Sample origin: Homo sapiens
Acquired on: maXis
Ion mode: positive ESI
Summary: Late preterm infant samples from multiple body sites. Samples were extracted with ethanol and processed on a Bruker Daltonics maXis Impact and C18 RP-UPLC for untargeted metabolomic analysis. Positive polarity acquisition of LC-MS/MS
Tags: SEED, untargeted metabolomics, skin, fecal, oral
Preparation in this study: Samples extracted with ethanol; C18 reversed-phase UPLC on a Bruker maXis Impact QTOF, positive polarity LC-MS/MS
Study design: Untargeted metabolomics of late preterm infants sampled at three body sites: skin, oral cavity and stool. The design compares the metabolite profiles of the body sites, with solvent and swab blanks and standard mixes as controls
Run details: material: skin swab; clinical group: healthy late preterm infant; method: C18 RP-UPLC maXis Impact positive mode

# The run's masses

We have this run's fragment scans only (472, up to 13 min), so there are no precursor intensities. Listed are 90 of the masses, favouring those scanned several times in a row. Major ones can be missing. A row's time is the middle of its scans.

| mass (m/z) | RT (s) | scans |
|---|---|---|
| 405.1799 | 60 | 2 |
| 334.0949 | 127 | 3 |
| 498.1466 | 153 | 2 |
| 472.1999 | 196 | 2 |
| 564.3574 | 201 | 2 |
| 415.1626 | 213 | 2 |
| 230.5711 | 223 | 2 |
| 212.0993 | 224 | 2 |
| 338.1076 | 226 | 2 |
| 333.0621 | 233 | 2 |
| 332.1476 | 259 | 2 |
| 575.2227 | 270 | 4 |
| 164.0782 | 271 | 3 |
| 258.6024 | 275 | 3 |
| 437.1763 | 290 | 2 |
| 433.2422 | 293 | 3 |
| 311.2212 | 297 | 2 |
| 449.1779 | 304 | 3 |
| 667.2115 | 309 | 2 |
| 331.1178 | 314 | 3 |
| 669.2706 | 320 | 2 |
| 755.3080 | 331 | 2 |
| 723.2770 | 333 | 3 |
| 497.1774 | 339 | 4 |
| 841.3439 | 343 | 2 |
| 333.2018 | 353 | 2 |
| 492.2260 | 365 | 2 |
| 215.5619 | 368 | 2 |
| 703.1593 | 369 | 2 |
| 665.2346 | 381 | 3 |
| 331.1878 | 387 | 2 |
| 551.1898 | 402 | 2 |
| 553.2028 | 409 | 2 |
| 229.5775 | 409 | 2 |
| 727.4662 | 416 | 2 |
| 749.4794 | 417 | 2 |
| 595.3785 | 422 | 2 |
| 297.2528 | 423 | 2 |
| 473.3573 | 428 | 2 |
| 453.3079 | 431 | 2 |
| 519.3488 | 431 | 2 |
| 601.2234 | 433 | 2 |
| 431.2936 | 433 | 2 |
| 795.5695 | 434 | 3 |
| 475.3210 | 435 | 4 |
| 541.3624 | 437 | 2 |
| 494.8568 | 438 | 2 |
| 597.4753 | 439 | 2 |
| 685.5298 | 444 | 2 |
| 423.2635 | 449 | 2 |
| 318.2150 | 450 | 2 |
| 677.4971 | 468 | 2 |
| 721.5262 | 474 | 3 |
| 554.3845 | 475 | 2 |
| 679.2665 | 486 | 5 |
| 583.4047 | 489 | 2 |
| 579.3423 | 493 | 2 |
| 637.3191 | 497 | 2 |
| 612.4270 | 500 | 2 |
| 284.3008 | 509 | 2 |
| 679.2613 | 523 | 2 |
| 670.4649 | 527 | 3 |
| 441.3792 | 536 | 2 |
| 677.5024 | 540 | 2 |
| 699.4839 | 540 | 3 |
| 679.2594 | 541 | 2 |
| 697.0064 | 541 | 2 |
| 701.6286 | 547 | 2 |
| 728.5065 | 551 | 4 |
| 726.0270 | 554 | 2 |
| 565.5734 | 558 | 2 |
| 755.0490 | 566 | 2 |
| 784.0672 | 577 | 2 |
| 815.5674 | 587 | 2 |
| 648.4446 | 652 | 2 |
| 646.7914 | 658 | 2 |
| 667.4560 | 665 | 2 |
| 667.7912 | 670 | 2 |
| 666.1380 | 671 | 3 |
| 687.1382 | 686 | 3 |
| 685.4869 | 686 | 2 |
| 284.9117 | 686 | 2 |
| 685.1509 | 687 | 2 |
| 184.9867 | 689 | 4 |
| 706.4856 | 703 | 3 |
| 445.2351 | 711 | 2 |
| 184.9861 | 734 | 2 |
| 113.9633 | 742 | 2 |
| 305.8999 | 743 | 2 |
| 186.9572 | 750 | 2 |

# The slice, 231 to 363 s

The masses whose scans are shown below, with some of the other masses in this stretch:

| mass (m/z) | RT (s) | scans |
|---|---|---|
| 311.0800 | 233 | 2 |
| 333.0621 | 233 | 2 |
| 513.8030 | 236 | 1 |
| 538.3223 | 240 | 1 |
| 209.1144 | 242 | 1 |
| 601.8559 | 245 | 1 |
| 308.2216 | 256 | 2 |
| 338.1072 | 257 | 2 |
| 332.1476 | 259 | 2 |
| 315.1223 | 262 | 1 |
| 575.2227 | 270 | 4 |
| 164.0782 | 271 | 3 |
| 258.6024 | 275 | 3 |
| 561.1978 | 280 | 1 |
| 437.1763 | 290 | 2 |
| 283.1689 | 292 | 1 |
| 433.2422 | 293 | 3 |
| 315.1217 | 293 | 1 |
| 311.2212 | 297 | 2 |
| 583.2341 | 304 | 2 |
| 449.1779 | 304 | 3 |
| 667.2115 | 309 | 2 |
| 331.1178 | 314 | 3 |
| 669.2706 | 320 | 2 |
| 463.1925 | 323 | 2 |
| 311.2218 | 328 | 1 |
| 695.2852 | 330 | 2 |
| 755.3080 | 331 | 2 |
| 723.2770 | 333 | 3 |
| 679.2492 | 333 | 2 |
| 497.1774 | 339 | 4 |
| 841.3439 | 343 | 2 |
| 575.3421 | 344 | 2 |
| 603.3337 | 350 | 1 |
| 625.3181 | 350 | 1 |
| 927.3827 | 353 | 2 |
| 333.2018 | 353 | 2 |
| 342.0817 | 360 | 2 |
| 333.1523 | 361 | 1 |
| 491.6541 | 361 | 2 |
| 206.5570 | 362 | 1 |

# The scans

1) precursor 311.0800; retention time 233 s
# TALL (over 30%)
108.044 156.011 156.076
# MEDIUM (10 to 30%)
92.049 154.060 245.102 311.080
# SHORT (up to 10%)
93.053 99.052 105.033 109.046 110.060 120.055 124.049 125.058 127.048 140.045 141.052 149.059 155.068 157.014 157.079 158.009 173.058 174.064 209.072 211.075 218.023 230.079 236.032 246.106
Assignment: [M+H]+ of C12H14N4O4S, probably Sulfadimethoxine, COc1cc(NS(=O)(=O)c2ccc(N)cc2)nc(OC)n1. (p = 0.78). Class: Benzene and substituted derivatives.
Peaks:
92.049 C6H6N+ from *c1ccc(N)cc1
105.033 C7H5O+
108.044 C6H6NO+
149.059 C9H9O2+
154.060 C6H8N3O2+ from *Nc1cc(OC)nc(OC)n1
156.011 C6H6NO2S+ from *S(=O)(=O)c1ccc(N)cc1
156.076 C6H10N3O2+ from *Nc1cc(OC)nc(OC)n1
218.023 C6H8N3O4S+ from *S(=O)(=O)Nc1cc(OC)nc(OC)n1
245.102 C12H13N4O2+ (loss of H2O2S)
311.080 C12H15N4O4S+ (precursor)
Possible structures for C12H14N4O4S [M+H]+ (probability):
Sulfadimethoxine, COc1cc(NS(=O)(=O)c2ccc(N)cc2)nc(OC)n1 0.78
sulphamoprine, COc1cc(OC)nc(NS(=O)(=O)c2ccc(N)cc2)n1 0.09
Sulfadoxine, COc1ncnc(NS(=O)(=O)c2ccc(N)cc2)c1OC 0.05
something else 0.08

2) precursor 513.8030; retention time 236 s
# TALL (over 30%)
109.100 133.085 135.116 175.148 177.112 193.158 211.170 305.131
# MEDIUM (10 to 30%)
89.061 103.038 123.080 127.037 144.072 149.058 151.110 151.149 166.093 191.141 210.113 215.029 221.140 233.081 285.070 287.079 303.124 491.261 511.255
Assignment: By mass alone: 151.149 C11H19+, 103.038 C4H7O3+, 89.061 C4H9O2+. Possible markers: 89.061 (polyethylene glycol unit). No confident formula. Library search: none.

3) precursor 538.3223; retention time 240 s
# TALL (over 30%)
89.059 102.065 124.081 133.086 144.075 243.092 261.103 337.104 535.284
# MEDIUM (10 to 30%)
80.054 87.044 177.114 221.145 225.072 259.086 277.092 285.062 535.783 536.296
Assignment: By mass alone: 144.075 C5H10N3O2+, 89.059 C4H9O2+, 87.044 C4H7O2+. Possible markers: 89.059 (polyethylene glycol unit). No confident formula. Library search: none.

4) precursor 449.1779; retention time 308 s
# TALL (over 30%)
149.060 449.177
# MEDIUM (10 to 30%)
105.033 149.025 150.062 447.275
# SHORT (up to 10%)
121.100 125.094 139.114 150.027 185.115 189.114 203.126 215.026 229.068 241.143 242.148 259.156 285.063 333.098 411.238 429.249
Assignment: Tentative composition C21H30NaO9+. A better scan would help confirm this. (p = 0.87).
Peaks:
105.033 C7H5O+
149.025 C8H5O3+
149.060 C9H9O2+
333.098 C15H18NaO7+
449.177 C21H30NaO9+ (precursor)

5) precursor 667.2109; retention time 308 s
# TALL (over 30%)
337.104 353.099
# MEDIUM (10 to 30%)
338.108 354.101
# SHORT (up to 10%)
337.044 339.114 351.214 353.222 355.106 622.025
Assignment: Tentative formulas, best first: C27H39O19+, score 0.26. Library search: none.

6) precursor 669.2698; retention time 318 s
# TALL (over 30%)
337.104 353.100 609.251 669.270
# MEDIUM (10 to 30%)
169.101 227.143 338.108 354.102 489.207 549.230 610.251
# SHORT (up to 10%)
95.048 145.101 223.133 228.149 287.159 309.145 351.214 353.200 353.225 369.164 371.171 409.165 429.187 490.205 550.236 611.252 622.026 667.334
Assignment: Tentative composition C30H46NaO15+. (p = 0.69).
Peaks:
145.101 C11H13+
169.101 C13H13+
287.159 C16H24NaO3+
353.200 C19H29O6+
369.164 C20H26NaO5+
409.165 C15H30NaO11+
429.187 C22H30NaO7+
489.207 C24H34NaO9+
609.251 C28H42NaO13+ (loss of C2H4O2)
669.270 C30H46NaO15+ (precursor)

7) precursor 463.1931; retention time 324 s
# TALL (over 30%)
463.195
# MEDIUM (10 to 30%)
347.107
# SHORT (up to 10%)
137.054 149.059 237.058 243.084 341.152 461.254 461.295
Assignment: Tentative composition C22H32NaO9+. A better scan would help confirm this. (p = 0.79).
Peaks:
347.107 C16H20NaO7+
463.195 C22H32NaO9+ (precursor)

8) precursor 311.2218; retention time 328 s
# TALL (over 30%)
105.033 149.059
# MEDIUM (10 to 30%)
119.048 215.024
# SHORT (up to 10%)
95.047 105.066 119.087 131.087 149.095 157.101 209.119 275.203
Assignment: The ion is C18H31O4+. A better scan would help confirm this. (p = 0.94).
Peaks:
95.047 C6H7O+
105.033 C7H5O+
119.048 C8H7O+
119.087 C9H11+
131.087 C10H11+
149.059 C9H9O2+
149.095 C10H13O+
157.101 C12H13+
209.119 C12H17O3+
275.203 C18H27O2+ (loss of 2 H2O)

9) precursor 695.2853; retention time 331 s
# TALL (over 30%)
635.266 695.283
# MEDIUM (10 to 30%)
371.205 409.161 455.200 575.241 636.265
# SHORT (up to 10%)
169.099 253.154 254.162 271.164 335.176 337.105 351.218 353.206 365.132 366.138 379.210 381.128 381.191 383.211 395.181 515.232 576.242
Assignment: Tentative composition C32H48NaO15+. (p = 0.58).
Peaks:
253.154 C16H22NaO+
353.206 C21H30NaO3+
383.211 C20H31O7+
395.181 C22H28NaO5+
409.161 C22H26NaO6+
455.200 C24H32NaO7+
635.266 C30H44NaO13+ (loss of C2H4O2)
695.283 C32H48NaO15+ (precursor)

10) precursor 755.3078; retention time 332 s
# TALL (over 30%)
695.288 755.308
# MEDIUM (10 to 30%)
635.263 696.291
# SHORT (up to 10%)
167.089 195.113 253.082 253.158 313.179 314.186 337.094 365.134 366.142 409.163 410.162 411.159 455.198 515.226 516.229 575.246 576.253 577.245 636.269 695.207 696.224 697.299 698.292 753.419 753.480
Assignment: Tentative composition C34H52NaO17+. (p = 0.67).
Peaks:
253.082 C14H14NaO3+
337.094 C16H17O8+
575.246 C28H40NaO11+
695.288 C32H48NaO15+ (loss of C2H4O2)
697.299 C32H50NaO15+ (loss of C2H2O2)
755.308 C34H52NaO17+ (precursor)

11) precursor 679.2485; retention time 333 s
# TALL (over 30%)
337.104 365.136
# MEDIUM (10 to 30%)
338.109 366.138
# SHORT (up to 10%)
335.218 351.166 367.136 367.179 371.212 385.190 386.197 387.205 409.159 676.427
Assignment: Tentative formulas, best first: C29H43O18+, score 0.20. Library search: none.

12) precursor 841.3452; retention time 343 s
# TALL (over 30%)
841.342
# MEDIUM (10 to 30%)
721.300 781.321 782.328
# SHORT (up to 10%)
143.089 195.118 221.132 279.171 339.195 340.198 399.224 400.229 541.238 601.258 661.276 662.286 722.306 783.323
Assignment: Neutral losses: C2H4O2 to 781.321, C6H12O6 to 661.276. No confident formula. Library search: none.

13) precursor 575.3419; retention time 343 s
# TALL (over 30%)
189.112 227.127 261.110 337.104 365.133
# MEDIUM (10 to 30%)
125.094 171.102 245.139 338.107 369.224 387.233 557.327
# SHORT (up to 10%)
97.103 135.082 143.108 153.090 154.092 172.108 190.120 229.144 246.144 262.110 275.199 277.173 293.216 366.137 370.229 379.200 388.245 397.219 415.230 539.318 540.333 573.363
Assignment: Tentative composition C29H51O11+. Much of the strong signal is not assigned to this ion.

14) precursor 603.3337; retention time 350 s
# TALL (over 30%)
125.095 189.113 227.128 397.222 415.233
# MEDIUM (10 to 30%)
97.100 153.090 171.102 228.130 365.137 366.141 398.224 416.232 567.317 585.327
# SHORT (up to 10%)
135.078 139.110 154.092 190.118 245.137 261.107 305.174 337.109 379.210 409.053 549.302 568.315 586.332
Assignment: Tentative composition C30H51O12+. This ion alone may not settle the call. (p = 0.89).
Peaks:
97.100 C7H13+
125.095 C8H13O+
153.090 C9H13O2+
171.102 C9H15O3+
189.113 C9H17O4+
227.128 C12H19O4+
245.137 C12H21O5+
379.210 C21H31O6+
397.222 C21H33O7+
415.233 C21H35O8+
549.302 C30H45O9+ (loss of 3 H2O)
567.317 C30H47O10+ (loss of 2 H2O)
585.327 C30H49O11+ (loss of H2O)

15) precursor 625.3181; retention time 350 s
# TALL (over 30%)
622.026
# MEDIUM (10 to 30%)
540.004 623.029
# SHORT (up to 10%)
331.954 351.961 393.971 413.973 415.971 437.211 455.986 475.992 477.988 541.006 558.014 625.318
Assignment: Tentative composition C30H50NaO12+. A better scan would help confirm this. Much of the strong signal is not assigned to this ion.

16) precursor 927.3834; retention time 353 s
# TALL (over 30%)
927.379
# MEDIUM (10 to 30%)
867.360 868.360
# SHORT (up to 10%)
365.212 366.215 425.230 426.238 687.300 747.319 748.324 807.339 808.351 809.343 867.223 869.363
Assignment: Neutral losses: C2H4O2 to 867.360, C6H12O6 to 747.319. No confident formula. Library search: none.

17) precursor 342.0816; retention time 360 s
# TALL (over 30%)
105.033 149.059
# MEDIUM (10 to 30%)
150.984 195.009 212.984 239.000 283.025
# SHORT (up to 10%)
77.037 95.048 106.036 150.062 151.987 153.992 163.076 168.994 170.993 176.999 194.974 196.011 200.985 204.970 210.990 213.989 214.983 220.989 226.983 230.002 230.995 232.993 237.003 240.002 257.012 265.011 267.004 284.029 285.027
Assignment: Likely calcium adduct ion: CaC17H19N2OCl+. (p = 0.55)

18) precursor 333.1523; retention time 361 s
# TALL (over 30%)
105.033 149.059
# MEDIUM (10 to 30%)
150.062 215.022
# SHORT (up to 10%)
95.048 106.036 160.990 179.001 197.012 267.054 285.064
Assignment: Tentatively Diethylene glycol dibenzoate, O=C(OCCOCCOC(=O)c1ccccc1)c1ccccc1 (C18H18O5, [M+NH4]+). What was isolated is the M+1 isotope of that ion. (p = 0.62)

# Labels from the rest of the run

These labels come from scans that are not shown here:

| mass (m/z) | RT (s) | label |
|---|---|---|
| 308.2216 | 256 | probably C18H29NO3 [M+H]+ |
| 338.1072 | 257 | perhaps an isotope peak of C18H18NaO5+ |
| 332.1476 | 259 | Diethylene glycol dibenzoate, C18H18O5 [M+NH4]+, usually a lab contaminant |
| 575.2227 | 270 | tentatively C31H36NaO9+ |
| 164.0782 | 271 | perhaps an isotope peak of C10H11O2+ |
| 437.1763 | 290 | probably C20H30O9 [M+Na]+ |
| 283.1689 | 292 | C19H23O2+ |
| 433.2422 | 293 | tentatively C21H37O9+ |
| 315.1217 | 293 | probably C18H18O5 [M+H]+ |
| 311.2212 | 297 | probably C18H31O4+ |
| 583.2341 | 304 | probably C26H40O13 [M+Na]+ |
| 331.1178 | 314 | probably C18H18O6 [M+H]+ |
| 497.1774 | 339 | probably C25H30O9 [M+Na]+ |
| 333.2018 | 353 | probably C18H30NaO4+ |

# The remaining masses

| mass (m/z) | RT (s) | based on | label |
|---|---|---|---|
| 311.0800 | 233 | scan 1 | likely Sulfadimethoxine, C12H14N4O4S [M+H]+, often an added standard |
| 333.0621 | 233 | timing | probably [M+Na]+ of the molecule that gives 311.0800 (likely Sulfadimethoxine), often an added standard |
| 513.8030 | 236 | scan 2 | not assigned |
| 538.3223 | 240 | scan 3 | not assigned |
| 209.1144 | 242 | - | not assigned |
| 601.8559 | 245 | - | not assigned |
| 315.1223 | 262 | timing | probably [M+H]+ of the molecule that gives 332.1476 (Diethylene glycol dibenzoate), usually a lab contaminant |
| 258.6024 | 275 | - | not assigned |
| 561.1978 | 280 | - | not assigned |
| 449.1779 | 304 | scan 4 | tentatively C21H30NaO9+ |
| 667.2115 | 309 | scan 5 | not assigned |
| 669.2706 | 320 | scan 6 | tentatively C30H46NaO15+ |
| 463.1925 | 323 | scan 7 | tentatively C22H32NaO9+ |
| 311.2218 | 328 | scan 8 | probably C18H31O4+ |
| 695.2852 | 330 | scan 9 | tentatively C32H48NaO15+ |
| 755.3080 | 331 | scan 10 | tentatively C34H52NaO17+ |
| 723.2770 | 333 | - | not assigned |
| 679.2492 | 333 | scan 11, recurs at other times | not assigned (perhaps background, or a peak's tail) |
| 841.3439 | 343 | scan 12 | not assigned |
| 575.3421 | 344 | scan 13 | tentatively C29H51O11+ (the spectrum may be mixed) |
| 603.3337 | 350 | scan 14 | tentatively C30H51O12+ |
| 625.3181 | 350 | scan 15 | tentatively C30H50NaO12+ (the spectrum may be mixed) |
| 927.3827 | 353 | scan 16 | not assigned |
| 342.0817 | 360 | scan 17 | probably a calcium adduct ion |
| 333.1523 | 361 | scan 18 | perhaps an isotope peak of C18H22NO5+ |
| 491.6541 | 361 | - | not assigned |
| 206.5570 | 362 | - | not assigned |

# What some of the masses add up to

- At 233 s, 2 masses probably come from one molecule, likely Sulfadimethoxine (C12H14N4O4S), often an added standard: 311.0800 [M+H]+ and 333.0621 [M+Na]+.
- At 259 s, 2 masses probably come from one molecule, Diethylene glycol dibenzoate (C18H18O5), usually a lab contaminant: 332.1476 [M+NH4]+ and 315.1223 [M+H]+.